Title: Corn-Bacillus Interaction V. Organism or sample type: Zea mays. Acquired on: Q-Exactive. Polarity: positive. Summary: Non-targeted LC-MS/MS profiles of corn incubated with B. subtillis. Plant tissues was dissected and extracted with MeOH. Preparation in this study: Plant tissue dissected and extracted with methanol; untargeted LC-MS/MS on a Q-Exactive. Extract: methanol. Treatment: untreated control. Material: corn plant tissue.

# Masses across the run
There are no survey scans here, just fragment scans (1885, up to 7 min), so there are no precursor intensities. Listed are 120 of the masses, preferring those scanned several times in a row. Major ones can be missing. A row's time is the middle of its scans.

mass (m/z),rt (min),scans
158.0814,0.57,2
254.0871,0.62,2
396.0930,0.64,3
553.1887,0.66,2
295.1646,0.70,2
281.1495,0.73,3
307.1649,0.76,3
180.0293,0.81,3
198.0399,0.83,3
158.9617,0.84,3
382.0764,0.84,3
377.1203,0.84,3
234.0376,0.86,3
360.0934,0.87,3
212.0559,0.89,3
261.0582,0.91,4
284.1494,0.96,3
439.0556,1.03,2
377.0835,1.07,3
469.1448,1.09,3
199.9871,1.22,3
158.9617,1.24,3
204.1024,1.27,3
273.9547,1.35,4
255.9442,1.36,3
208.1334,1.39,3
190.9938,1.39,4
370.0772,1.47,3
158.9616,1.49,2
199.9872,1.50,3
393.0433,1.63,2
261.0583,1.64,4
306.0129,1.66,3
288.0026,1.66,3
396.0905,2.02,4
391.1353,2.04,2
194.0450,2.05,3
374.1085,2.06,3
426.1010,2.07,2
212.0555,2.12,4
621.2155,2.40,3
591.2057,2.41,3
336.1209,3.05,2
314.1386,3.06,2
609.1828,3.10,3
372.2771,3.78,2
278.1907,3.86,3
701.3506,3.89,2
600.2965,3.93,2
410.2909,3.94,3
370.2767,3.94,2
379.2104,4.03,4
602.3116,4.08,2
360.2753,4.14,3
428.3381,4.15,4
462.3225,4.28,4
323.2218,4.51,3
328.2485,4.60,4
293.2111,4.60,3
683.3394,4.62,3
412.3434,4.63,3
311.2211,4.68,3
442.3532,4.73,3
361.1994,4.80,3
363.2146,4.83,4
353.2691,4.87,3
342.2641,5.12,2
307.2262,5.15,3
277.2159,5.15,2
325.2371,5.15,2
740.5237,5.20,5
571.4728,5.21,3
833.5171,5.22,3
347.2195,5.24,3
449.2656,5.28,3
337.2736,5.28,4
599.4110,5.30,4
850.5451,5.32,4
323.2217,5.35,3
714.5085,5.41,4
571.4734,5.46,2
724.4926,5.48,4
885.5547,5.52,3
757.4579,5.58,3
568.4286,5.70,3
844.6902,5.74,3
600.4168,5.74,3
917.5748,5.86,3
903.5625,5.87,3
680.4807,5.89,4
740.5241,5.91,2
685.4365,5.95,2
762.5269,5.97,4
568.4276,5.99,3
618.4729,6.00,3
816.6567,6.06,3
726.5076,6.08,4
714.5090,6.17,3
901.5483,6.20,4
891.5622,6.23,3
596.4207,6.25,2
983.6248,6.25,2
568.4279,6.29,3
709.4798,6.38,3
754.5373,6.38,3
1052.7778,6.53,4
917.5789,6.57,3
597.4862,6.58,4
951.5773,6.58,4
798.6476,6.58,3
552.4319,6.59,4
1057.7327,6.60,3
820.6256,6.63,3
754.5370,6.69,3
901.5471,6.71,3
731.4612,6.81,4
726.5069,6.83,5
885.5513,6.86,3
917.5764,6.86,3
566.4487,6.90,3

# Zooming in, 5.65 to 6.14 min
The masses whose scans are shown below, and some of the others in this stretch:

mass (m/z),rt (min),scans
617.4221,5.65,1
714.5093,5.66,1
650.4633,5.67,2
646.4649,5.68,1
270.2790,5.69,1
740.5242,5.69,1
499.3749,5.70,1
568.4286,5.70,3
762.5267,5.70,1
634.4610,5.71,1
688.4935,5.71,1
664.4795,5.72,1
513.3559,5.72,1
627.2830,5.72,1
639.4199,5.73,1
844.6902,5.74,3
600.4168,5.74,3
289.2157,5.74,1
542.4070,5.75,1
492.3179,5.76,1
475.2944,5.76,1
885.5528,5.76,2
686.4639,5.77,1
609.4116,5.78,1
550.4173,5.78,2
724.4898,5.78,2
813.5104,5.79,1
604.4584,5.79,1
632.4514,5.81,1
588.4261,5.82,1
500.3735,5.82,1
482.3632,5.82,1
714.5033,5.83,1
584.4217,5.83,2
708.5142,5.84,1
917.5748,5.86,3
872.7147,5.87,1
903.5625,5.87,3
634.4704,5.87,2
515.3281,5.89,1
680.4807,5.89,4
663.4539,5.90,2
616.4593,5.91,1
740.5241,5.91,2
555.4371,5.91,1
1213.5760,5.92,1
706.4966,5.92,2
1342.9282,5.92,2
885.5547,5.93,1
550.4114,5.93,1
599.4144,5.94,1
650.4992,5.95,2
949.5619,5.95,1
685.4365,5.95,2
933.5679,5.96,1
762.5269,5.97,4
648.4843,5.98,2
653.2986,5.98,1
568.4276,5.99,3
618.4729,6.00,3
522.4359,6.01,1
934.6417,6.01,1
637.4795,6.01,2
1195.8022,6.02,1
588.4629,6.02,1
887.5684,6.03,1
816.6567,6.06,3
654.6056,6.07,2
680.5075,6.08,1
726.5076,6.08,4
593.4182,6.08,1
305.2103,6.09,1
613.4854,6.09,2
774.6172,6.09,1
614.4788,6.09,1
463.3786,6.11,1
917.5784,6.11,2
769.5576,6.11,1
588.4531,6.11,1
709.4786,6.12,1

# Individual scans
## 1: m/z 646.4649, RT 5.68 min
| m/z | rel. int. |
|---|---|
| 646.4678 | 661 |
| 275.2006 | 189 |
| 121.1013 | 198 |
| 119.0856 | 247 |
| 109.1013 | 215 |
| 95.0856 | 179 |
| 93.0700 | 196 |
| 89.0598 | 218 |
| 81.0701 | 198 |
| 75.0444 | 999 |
Best ion formula, uncertain: C36H65NNaO7+. This ion alone may not settle the call. Confidence 0.76.
Peak assignments:
  646.4678 C36H65NNaO7+ precursor
  275.2006 C18H27O2+
  121.1013 C9H13+
  119.0856 C9H11+
  109.1013 C8H13+
  95.0856 C7H11+
  93.0700 C7H9+
  81.0701 C6H9+
  75.0444 C3H7O2+

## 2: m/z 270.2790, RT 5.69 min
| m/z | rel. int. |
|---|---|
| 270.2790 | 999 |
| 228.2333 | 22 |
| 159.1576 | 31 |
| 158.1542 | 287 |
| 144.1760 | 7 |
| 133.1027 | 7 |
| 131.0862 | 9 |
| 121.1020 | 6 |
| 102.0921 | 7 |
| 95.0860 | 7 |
C17H36NO+; most likely C17H35NO as [M+H]+. No structure assigned. Confidence 0.84. Likely class: Fatty Acyls.
Peak assignments:
  270.2790 C17H36NO+ precursor
  228.2333 C14H30NO+ (loss of C3H6)
  158.1542 C9H20NO+
Possible structures for C17H35NO [M+H]+ (probability):
  N-octylnonanamide, CCCCCCCCNC(=O)CCCCCCCC, p=0.14
  N-nonyloctanamide, CCCCCCCCCNC(=O)CCCCCCC, p=0.03
  something else, p=0.83

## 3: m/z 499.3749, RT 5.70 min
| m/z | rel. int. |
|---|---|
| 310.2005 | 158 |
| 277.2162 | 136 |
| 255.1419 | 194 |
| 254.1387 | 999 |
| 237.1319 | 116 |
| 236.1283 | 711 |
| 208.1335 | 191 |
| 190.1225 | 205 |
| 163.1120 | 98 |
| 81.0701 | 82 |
Best ion formula, uncertain: C27H51N2O6+. Confidence 0.61.
Peak assignments:
  310.2005 C17H28NO4+
  277.2162 C18H29O2+
  254.1387 C13H20NO4+
  236.1283 C13H18NO3+
  208.1335 C12H18NO2+
  190.1225 C12H16NO+
  163.1120 C11H15O+
  81.0701 C6H9+

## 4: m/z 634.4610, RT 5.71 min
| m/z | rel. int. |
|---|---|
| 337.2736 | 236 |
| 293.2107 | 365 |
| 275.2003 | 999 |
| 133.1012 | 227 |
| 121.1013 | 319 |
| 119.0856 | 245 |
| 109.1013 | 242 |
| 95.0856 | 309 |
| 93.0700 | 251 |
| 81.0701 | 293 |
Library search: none. Formula: undetermined. By mass alone: 133.1012 C10H13+, 121.1013 C9H13+, 119.0856 C9H11+, 109.1013 C8H13+, 95.0856 C7H11+, 93.0700 C7H9+, 81.0701 C6H9+.

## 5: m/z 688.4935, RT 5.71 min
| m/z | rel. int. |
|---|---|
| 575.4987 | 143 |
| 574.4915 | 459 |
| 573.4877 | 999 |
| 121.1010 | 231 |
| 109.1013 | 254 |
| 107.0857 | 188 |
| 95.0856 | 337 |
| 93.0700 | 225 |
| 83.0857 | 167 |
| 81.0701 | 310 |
Composition C37H71NO8P+; not identified further. Confidence 0.97. Likely class: Glycerophospholipids.
Peak assignments:
  121.1010 C9H13+
  109.1013 C8H13+
  107.0857 C8H11+
  95.0856 C7H11+
  93.0700 C7H9+
  83.0857 C6H11+
  81.0701 C6H9+

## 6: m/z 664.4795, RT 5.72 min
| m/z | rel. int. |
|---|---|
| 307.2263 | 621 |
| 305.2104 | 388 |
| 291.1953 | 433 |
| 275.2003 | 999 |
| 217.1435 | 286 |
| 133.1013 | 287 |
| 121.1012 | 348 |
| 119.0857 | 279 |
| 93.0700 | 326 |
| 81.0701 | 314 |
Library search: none. Tentative formulas, best first: C38H66NO8+ 0.58. The first would be C38H65NO8 as [M+H]+. If C38H66NO8+: assigned ions: 307.2263 C19H31O3+, 305.2104 C19H29O3+, 291.1953 C18H27O3+, 275.2003 C18H27O2+, 217.1435 C11H21O4+, 133.1013 C10H13+, 121.1012 C9H13+, 119.0857 C9H11+, 93.0700 C7H9+, 81.0701 C6H9+.

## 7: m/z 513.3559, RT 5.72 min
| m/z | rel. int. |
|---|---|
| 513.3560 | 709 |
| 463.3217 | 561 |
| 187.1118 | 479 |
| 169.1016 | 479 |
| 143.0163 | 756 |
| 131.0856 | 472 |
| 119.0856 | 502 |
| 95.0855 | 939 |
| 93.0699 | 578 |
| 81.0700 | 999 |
Composition C32H49O5+; not identified further. Confidence 0.97.
Peak assignments:
  513.3560 C32H49O5+ precursor
  463.3217 C31H43O3+
  187.1118 C13H15O+
  169.1016 C13H13+
  131.0856 C10H11+
  119.0856 C9H11+
  95.0855 C7H11+
  93.0699 C7H9+
  81.0700 C6H9+

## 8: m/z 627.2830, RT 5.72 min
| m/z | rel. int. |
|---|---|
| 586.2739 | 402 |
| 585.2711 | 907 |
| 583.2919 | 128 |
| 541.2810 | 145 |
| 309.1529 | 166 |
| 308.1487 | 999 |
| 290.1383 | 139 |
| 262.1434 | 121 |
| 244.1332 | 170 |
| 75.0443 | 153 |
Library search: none. Formula: undetermined. Losses from the precursor: C2H2O to 585.2711, CO2 to 583.2919, C3H2O3 to 541.2810. By mass alone: 75.0443 C3H7O2+.

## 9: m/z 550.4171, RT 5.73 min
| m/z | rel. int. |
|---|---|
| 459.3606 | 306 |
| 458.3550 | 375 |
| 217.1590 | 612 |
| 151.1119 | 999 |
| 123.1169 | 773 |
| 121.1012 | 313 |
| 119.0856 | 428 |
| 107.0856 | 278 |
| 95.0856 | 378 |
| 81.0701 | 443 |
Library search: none. Formula: undetermined. By mass alone: 123.1169 C9H15+, 121.1012 C9H13+, 119.0856 C9H11+, 107.0856 C8H11+, 95.0856 C7H11+, 81.0701 C6H9+.

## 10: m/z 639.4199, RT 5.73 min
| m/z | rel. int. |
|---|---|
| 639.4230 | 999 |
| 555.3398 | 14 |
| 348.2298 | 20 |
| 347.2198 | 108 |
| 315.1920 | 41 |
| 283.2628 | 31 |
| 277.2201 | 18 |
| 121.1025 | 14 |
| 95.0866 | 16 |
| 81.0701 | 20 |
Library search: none. Formula: undetermined. By mass alone: 95.0866 C7H11+, 81.0701 C6H9+.

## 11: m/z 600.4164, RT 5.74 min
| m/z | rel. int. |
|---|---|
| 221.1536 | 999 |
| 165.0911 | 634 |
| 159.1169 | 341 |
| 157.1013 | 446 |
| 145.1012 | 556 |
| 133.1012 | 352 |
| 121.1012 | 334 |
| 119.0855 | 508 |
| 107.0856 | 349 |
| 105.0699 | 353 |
Best ion formula, uncertain: C40H55O4+. What was isolated is the M+1 isotope of that ion. Confidence 0.63.

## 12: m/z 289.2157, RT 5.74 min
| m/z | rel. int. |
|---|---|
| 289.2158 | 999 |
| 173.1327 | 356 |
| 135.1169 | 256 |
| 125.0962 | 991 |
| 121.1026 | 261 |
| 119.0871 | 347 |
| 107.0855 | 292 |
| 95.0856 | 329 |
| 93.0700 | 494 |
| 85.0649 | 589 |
Composition C19H29O2+; not identified further. Confidence 1.00.
Peak assignments:
  289.2158 C19H29O2+ precursor
  173.1327 C13H17+
  135.1169 C10H15+
  125.0962 C8H13O+
  107.0855 C8H11+
  95.0856 C7H11+
  93.0700 C7H9+
  85.0649 C5H9O+

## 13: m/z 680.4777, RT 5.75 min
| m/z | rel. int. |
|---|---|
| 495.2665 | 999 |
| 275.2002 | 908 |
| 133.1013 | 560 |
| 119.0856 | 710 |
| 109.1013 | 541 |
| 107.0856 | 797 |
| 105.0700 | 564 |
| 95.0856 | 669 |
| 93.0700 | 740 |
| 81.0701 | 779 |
Best ion formula, uncertain: C42H67NO4P+. Confidence 0.85. Likely class: Organic phosphoric acids and derivatives. A better scan would help confirm this.
Peak assignments:
  495.2665 C30H40O4P+
  133.1013 C10H13+
  119.0856 C9H11+
  109.1013 C8H13+
  107.0856 C8H11+
  105.0700 C8H9+
  95.0856 C7H11+
  93.0700 C7H9+
  81.0701 C6H9+

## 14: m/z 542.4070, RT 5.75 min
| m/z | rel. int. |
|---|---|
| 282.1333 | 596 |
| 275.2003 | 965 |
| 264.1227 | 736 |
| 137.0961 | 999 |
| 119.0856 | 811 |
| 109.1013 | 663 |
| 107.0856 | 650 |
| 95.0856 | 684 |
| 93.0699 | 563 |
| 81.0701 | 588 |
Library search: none. Tentative formulas, best first: C30H56NO7+ 0.48. By mass alone: 119.0856 C9H11+, 109.1013 C8H13+, 107.0856 C8H11+, 95.0856 C7H11+, 93.0699 C7H9+, 81.0701 C6H9+.

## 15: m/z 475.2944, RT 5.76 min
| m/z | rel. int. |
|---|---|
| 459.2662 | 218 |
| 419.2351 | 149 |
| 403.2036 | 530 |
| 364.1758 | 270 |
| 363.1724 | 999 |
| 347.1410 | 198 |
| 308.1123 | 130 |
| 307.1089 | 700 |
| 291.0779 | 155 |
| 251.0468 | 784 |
[M+H]+ of C28H43O4P; best candidate, uncertain: bis(2,4-ditert-butylphenyl) hydrogen phosphate, CC(C)(C)c1ccc(OP(=O)(O)Oc2ccc(C(C)(C)C)cc2C(C)(C)C)c(C(C)(C)C)c1. Confidence 0.52. Likely class: Organic phosphoric acids and derivatives.
Peak assignments:
  459.2662 C27H40O4P+ (loss of CH4)
  419.2351 C24H36O4P+ (loss of C4H8)
  403.2036 C23H32O4P+ (loss of C5H12)
  363.1724 C20H28O4P+
  347.1410 C19H24O4P+
  307.1089 C16H20O4P+
  291.0779 C15H16O4P+
  251.0468 C12H12O4P+
Possible structures for C28H43O4P [M+H]+ (probability):
  bis(2,4-ditert-butylphenyl) hydrogen phosphate, CC(C)(C)c1ccc(OP(=O)(O)Oc2ccc(C(C)(C)C)cc2C(C)(C)C)c(C(C)(C)C)c1, p=0.52
  something else, p=0.48

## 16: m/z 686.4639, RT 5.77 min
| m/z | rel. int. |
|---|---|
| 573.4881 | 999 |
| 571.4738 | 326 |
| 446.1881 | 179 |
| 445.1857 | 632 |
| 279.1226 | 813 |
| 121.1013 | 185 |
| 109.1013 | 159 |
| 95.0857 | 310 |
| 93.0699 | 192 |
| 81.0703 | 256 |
C40H64NO8+; most likely C40H60O8 as [M+NH4]+. No structure assigned. Confidence 0.88. Likely class: Benzene and substituted derivatives. A better scan would help confirm this.
Peak assignments:
  571.4738 C37H63O4+
  445.1857 C24H29O8+
  279.1226 C15H19O5+
  121.1013 C9H13+
  109.1013 C8H13+
  95.0857 C7H11+
  93.0699 C7H9+
  81.0703 C6H9+
Possible structures for C40H60O8 [M+NH4]+ (probability):
  CC(C)(C)c1cc(CCC(=O)OCC2(COC(=O)CCc3cc(C(C)(C)C)c(O)c(C(C)(C)C)c3)COCOC2)cc(C(C)(C)C)c1O (in silico), p=0.15
  CC(COC=O)(COC(=O)CCc1cc(C(C)(C)C)c(O)c(C(C)(C)C)c1)COC(=O)CCc1cc(C(C)(C)C)c(O)c(C(C)(C)C)c1, p=0.04
  something else, p=0.81

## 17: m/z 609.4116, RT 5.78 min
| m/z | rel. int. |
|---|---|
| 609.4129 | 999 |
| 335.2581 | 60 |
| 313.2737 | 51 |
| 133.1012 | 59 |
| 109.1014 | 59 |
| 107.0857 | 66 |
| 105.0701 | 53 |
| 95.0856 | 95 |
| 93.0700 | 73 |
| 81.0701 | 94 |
Best ion formula, uncertain: C36H58NaO6+. Confidence 0.58.
Peak assignments:
  609.4129 C36H58NaO6+ precursor
  313.2737 C19H37O3+
  133.1012 C10H13+
  109.1014 C8H13+
  107.0857 C8H11+
  105.0701 C8H9+
  95.0856 C7H11+
  93.0700 C7H9+
  81.0701 C6H9+

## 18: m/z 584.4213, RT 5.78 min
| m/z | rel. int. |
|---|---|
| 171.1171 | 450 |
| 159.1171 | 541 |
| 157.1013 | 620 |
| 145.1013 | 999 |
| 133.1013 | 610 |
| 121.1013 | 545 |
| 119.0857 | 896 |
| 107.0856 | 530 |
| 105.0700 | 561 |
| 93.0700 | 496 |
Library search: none. Tentative formulas, best first: C29H64NO6P2+ 0.10. By mass alone: 171.1171 C13H15+, 159.1171 C12H15+, 157.1013 C12H13+, 145.1013 C11H13+, 133.1013 C10H13+, 121.1013 C9H13+, 119.0857 C9H11+, 107.0856 C8H11+, 105.0700 C8H9+, 93.0700 C7H9+.

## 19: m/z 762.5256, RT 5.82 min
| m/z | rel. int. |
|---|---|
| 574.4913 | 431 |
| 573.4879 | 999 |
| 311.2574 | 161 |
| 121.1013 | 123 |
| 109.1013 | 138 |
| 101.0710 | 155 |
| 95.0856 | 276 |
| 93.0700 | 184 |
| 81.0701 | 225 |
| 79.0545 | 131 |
[M+NH4]+ of PG 34:3, C40H73O10P (rule-based lipid annotation). Sum composition; the individual chains are not resolved.
Peak assignments:
  573.4879 C37H65O4+
  311.2574 C19H35O3+
  121.1013 C9H13+
  109.1013 C8H13+
  95.0856 C7H11+
  93.0700 C7H9+
  81.0701 C6H9+
  79.0545 C6H7+

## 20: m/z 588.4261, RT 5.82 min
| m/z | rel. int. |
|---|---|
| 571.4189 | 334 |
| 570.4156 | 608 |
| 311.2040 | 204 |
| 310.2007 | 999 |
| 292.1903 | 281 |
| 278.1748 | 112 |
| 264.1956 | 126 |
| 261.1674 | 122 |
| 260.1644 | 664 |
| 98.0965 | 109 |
Composition C35H58NO6+; not identified further. Confidence 0.96.
Peak assignments:
  570.4156 C35H56NO5+ (loss of H2O)
  310.2007 C17H28NO4+
  292.1903 C17H26NO3+
  278.1748 C16H24NO3+
  264.1956 C16H26NO2+
  260.1644 C16H22NO2+
  98.0965 C6H12N+

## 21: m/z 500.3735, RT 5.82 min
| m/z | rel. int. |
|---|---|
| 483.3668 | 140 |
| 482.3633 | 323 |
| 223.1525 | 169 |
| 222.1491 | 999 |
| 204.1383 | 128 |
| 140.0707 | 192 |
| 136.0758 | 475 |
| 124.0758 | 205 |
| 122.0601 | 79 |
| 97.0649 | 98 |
Composition C31H50NO4+; not identified further. Confidence 0.92.
Peak assignments:
  482.3633 C31H48NO3+ (loss of H2O)
  222.1491 C13H20NO2+
  204.1383 C13H18NO+
  140.0707 C7H10NO2+
  136.0758 C8H10NO+
  124.0758 C7H10NO+
  122.0601 C7H8NO+
  97.0649 C6H9O+

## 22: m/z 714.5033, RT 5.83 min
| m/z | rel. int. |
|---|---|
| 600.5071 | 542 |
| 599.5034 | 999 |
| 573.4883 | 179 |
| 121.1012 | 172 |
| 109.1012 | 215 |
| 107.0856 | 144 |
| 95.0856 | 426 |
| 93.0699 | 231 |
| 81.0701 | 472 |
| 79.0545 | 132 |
Composition C39H73NO8P+; not identified further. Confidence 0.96. Likely class: Glycerophospholipids.
Peak assignments:
  573.4883 C37H65O4+
  121.1012 C9H13+
  109.1012 C8H13+
  107.0856 C8H11+
  95.0856 C7H11+
  93.0699 C7H9+
  81.0701 C6H9+
  79.0545 C6H7+

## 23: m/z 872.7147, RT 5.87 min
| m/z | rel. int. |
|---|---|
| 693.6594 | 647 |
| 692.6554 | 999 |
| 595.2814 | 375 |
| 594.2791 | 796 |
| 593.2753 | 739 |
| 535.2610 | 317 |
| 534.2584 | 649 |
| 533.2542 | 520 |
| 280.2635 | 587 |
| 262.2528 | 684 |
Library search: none. Formula: undetermined.

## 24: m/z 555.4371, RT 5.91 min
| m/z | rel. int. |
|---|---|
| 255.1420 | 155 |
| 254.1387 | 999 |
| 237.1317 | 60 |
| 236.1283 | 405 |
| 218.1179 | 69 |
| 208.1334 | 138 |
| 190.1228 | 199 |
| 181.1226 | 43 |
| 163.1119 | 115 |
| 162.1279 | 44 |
Best ion formula, uncertain: C31H59N2O6+. Confidence 0.57.
Peak assignments:
  254.1387 C13H20NO4+
  236.1283 C13H18NO3+
  218.1179 C13H16NO2+
  208.1334 C12H18NO2+
  190.1228 C12H16NO+
  181.1226 C11H17O2+
  163.1119 C11H15O+
  162.1279 C11H16N+

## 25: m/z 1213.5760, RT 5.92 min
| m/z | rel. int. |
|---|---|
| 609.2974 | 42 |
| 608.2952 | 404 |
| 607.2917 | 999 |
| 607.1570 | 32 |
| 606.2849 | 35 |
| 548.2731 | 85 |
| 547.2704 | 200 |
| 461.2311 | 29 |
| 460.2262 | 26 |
Best ion formula, uncertain: C72H77N8O10+. Much of the strong signal is not assigned to this ion.

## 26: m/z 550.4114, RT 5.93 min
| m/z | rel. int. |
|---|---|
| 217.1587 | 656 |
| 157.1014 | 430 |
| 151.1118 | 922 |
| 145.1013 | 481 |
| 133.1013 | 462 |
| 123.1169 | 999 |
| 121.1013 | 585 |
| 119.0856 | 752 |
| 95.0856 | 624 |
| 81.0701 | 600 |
[M+NH4]+ of C32H52O6; a weak lead is alisol A 24-acetate, CC(=O)OC(C(O)CC(C)C1=C2CC(O)C3C4(C)CCC(=O)C(C)(C)C4CCC3(C)C2(C)CC1)C(C)(C)O or something close to it. Confidence 0.51. Likely class: Prenol lipids.
Peak assignments:
  217.1587 C15H21O+
  157.1014 C12H13+
  151.1118 C10H15O+
  145.1013 C11H13+
  133.1013 C10H13+
  123.1169 C9H15+
  121.1013 C9H13+
  119.0856 C9H11+
  95.0856 C7H11+
  81.0701 C6H9+
Possible structures for C32H52O6 [M+NH4]+ (probability):
  alisol A 24-acetate, CC(=O)OC(C(O)CC(C)C1=C2CC(O)C3C4(C)CCC(=O)C(C)(C)C4CCC3(C)C2(C)CC1)C(C)(C)O, p=0.19
  something else, p=0.81

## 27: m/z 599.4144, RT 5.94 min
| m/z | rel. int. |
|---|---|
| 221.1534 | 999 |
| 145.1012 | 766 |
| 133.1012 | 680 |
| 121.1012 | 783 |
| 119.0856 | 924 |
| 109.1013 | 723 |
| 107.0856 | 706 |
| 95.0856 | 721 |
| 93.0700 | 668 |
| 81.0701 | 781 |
Composition C40H55O4+; not identified further. Confidence 0.91. Likely class: Prenol lipids.
Peak assignments:
  221.1534 C14H21O2+
  145.1012 C11H13+
  133.1012 C10H13+
  121.1012 C9H13+
  119.0856 C9H11+
  109.1013 C8H13+
  107.0856 C8H11+
  95.0856 C7H11+
  93.0700 C7H9+
  81.0701 C6H9+

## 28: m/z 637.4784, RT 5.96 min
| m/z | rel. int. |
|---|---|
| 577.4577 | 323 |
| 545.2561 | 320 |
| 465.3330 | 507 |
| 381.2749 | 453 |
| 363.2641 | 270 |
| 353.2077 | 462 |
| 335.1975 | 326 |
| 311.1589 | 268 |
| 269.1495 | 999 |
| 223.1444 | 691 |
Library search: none. Tentative formulas, best first: C36H65N2O7+ 0.16. Losses from the precursor: C2H4O2 to 577.4577.

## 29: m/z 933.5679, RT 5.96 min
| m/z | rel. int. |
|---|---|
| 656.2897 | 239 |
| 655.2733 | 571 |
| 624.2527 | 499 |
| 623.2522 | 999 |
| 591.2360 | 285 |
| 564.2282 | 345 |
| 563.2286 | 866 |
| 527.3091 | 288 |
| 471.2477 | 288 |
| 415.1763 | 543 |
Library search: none. Formula: undetermined.

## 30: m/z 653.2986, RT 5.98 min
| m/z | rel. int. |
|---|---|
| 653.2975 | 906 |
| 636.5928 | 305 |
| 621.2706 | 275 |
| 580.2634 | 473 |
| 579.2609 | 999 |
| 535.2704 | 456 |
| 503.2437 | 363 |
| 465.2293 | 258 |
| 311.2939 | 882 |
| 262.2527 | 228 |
Best ion formula, uncertain: C37H41N4O7+. Confidence 0.73.
Peak assignments:
  653.2975 C37H41N4O7+ precursor
  621.2706 C36H37N4O6+ (loss of CH4O)
  579.2609 C34H35N4O5+ (loss of C3H6O2)
Possible structures for C37H40N4O7 [M+H]+ (probability):
  C=Cc1c2[nH]c(c1C)C=C1N=C(C(=C(O)C(=O)OC)C3=NC(=CC4=NC(=C2)C(C)=C4CC)C(C)=C3C(=O)OC)C(CCC(=O)OC)C1C, p=0.20
  C=CC1=C(C)C2=NC1=CC1=NC(=C(CC)C1=CO)C=C1N=C(C(CC(=O)OC)=C3NC(=C2)C(C)C3CCC(=O)OC)C(C(=O)OC)=C1C, p=0.04
  C=Cc1c(C)c2cc3nc(c4c5nc(cc6[nH]c(cc1[nH]2)c(C)c6CC)C(C)=C5C(=O)OC4(OC)C(=O)OC)C(CCC(=O)OC)C3C, p=0.04
  something else, p=0.72

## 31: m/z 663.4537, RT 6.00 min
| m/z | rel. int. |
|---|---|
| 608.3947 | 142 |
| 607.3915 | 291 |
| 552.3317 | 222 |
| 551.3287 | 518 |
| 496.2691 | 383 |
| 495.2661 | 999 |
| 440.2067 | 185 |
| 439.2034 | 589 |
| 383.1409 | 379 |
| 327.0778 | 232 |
Putatively Tris(2,4-di-tert-butylphenyl)phosphate (C42H63O4P, [M+H]+): CC(C)(C)c1ccc(OP(=O)(Oc2ccc(C(C)(C)C)cc2C(C)(C)C)Oc2ccc(C(C)(C)C)cc2C(C)(C)C)c(C(C)(C)C)c1. Belongs to Organic phosphoric acids and derivatives.
Peak assignments:
  607.3915 C38H56O4P+ (loss of C4H8)
  551.3287 C34H48O4P+
  495.2661 C30H40O4P+
  439.2034 C26H32O4P+
  383.1409 C22H24O4P+
  327.0778 C18H16O4P+

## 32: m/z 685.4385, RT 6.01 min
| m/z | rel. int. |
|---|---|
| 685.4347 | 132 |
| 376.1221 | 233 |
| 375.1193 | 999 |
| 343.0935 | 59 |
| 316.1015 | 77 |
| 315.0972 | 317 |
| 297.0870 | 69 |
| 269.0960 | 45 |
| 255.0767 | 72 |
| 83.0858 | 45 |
Comes out with scan 31, and together they fit one molecule, C42H63O4P, as [M+H]+ there and [M+Na]+ here. That would make the ion C42H63NaO4P+.

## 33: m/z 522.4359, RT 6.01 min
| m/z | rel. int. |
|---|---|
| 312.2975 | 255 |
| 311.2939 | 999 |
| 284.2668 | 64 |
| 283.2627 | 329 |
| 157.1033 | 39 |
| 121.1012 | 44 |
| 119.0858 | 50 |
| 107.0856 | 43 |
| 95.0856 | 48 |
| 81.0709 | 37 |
Composition C28H60NO7+; not identified further. A better scan would help confirm this. Much of the strong signal is not assigned to this ion.

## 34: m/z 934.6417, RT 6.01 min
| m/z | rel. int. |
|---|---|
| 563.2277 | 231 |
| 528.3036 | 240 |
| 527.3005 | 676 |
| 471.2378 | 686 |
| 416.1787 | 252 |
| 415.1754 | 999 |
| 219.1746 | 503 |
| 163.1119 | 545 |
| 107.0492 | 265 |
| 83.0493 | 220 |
[M+NH4]+ of C56H84O10, probably CC(C)(C)c1cc(CCC(=O)OCC(CO)(COC(=O)CCc2cc(C(C)(C)C)c(O)c(C(C)(C)C)c2)COC(=O)CCc2cc(C(C)(C)C)c(O)c(C(C)(C)C)c2)cc(C(C)(C)C)c1O. Confidence 0.75.
Peak assignments:
  527.3005 C31H43O7+
  471.2378 C27H35O7+
  415.1754 C23H27O7+
  219.1746 C15H23O+ (*Cc1cc(C(C)(C)C)c(O)c(C(C)(C)C)c1)
  163.1119 C11H15O+
  107.0492 C7H7O+ hydroxybenzyl
  83.0493 C5H7O+
Possible structures for C56H84O10 [M+NH4]+ (probability):
  CC(C)(C)c1cc(CCC(=O)OCC(CO)(COC(=O)CCc2cc(C(C)(C)C)c(O)c(C(C)(C)C)c2)COC(=O)CCc2cc(C(C)(C)C)c(O)c(C(C)(C)C)c2)cc(C(C)(C)C)c1O, p=0.75
  something else, p=0.25

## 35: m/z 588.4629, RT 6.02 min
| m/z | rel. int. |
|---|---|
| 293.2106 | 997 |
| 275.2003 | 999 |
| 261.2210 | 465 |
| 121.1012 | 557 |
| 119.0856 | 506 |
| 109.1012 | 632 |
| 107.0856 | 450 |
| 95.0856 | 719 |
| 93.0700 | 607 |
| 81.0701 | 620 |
Best ion formula, uncertain: C36H62NO5+. Confidence 0.59.
Peak assignments:
  293.2106 C18H29O3+
  275.2003 C18H27O2+
  261.2210 C18H29O+
  121.1012 C9H13+
  119.0856 C9H11+
  109.1012 C8H13+
  107.0856 C8H11+
  95.0856 C7H11+
  93.0700 C7H9+
  81.0701 C6H9+

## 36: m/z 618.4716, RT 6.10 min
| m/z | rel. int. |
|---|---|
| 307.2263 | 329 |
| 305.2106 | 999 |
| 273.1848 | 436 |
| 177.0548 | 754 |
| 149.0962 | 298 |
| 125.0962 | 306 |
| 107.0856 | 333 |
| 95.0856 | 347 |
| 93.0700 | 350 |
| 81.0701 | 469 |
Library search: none. Formula: undetermined. By mass alone: 107.0856 C8H11+, 95.0856 C7H11+, 93.0700 C7H9+, 81.0701 C6H9+.

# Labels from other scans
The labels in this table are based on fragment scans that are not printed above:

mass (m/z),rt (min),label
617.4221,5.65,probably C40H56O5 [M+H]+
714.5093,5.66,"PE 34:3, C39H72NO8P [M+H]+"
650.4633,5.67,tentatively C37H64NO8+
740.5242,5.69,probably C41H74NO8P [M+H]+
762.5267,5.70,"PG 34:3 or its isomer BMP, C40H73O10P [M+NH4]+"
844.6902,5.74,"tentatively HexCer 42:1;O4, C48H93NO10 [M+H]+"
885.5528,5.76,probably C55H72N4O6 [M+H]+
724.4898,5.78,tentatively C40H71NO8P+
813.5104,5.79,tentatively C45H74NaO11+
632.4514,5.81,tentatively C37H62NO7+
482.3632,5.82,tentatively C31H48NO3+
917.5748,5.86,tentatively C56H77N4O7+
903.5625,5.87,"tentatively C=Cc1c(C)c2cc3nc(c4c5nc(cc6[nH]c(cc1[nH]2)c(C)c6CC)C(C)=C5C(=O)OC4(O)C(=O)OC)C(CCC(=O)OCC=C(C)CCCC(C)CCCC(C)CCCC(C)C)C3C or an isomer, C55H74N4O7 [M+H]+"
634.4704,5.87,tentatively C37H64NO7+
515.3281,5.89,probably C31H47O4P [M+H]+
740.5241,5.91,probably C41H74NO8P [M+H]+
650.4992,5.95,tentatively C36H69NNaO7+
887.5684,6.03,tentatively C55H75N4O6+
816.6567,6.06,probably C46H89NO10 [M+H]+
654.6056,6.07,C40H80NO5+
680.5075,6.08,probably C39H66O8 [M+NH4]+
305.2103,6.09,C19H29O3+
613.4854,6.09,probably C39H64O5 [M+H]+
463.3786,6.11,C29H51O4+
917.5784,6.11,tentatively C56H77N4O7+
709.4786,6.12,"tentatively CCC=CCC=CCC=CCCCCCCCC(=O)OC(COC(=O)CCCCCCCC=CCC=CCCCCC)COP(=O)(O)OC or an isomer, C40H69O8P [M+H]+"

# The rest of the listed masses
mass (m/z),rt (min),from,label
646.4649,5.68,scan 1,tentatively C36H65NNaO7+
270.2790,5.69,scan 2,probably C17H35NO [M+H]+
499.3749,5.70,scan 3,tentatively C27H51N2O6+
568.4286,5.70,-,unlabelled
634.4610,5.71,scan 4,unlabelled
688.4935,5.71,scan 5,C37H71NO8P+
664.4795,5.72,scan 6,unlabelled
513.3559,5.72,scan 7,C32H49O5+
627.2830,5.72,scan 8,unlabelled
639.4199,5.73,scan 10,unlabelled
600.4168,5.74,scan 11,perhaps an isotope peak of C40H55O4+
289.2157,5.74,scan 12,C19H29O2+
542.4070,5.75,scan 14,unlabelled
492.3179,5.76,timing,"probably [M+NH4]+ of the molecule that gives 475.2944 (C28H43O4P), usually a lab contaminant"
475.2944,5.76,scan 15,"tentatively bis(2,4-ditert-butylphenyl) hydrogen phosphate, C28H43O4P [M+H]+, usually a lab contaminant"
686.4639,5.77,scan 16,probably C40H60O8 [M+NH4]+
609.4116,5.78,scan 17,tentatively C36H58NaO6+
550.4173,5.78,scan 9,unlabelled
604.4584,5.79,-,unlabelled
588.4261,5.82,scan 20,C35H58NO6+
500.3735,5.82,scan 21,C31H50NO4+
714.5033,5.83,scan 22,C39H73NO8P+
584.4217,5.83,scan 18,unlabelled
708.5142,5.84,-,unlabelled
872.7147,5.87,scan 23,unlabelled
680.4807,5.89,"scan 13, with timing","probably [M+NH4]+ of the molecule that gives 663.4539 (putatively Tris(2,4-di-tert-butylphenyl)phosphate), usually a lab contaminant"
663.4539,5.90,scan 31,"putatively Tris(2,4-di-tert-butylphenyl)phosphate, C42H63O4P [M+H]+, usually a lab contaminant"
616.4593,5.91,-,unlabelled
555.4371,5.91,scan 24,tentatively C31H59N2O6+
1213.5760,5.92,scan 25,tentatively C72H77N8O10+ (the spectrum may be mixed)
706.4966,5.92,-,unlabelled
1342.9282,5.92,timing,"probably [2M+NH4]+ of the molecule that gives 663.4539 (putatively Tris(2,4-di-tert-butylphenyl)phosphate), usually a lab contaminant"
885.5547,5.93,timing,probably [M+H-H2O]+ of the molecule that gives 903.5625 (C55H74N4O7)
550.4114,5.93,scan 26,"tentatively alisol A 24-acetate or an isomer, C32H52O6 [M+NH4]+"
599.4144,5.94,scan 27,C40H55O4+
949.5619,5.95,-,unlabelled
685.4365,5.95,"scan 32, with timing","probably [M+Na]+ of the molecule that gives 663.4539 (putatively Tris(2,4-di-tert-butylphenyl)phosphate), usually a lab contaminant"
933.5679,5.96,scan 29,unlabelled
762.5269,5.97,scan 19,"PG 34:3 or its isomer BMP, C40H73O10P [M+NH4]+"
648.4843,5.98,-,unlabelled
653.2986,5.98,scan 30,tentatively C37H41N4O7+
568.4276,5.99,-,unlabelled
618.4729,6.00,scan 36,unlabelled
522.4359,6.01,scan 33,probably C28H60NO7+ (the spectrum may be mixed)
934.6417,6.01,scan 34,"likely CC(C)(C)c1cc(CCC(=O)OCC(CO)(COC(=O)CCc2cc(C(C)(C)C)c(O)c(C(C)(C)C)c2)COC(=O)CCc2cc(C(C)(C)C)c(O)c(C(C)(C)C)c2)cc(C(C)(C)C)c1O, C56H84O10 [M+NH4]+, usually a lab contaminant"
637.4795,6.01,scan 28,unlabelled
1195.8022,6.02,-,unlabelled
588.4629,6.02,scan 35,tentatively C36H62NO5+
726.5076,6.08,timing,probably [M+NH4]+ of the molecule that gives 709.4786 (C40H69O8P)
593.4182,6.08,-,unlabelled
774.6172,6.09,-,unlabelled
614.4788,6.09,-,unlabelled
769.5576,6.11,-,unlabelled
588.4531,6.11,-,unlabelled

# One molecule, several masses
- At 5.76 min, 2 masses probably come from one molecule, tentatively bis(2,4-ditert-butylphenyl) hydrogen phosphate (C28H43O4P), usually a lab contaminant: 475.2944 [M+H]+ and 492.3179 [M+NH4]+.
- At 5.87 min, 2 masses probably come from one molecule, tentatively C=Cc1c(C)c2cc3nc(c4c5nc(cc6[nH]c(cc1[nH]2)c(C)c6CC)C(C)=C5C(=O)OC4(O)C(=O)OC)C(CCC(=O)OCC=C(C)CCCC(C)CCCC(C)CCCC(C)C)C3C or an isomer (C55H74N4O7): 903.5625 [M+H]+ and 885.5547 [M+H-H2O]+.
- At 5.90 min, 4 masses probably come from one molecule, putatively Tris(2,4-di-tert-butylphenyl)phosphate (C42H63O4P), usually a lab contaminant: 663.4539 [M+H]+, 685.4365 [M+Na]+, 680.4807 [M+NH4]+ and 1342.9282 [2M+NH4]+.
- At 6.12 min, 2 masses probably come from one molecule, tentatively CCC=CCC=CCC=CCCCCCCCC(=O)OC(COC(=O)CCCCCCCC=CCC=CCCCCC)COP(=O)(O)OC or an isomer (C40H69O8P): 709.4786 [M+H]+ and 726.5076 [M+NH4]+.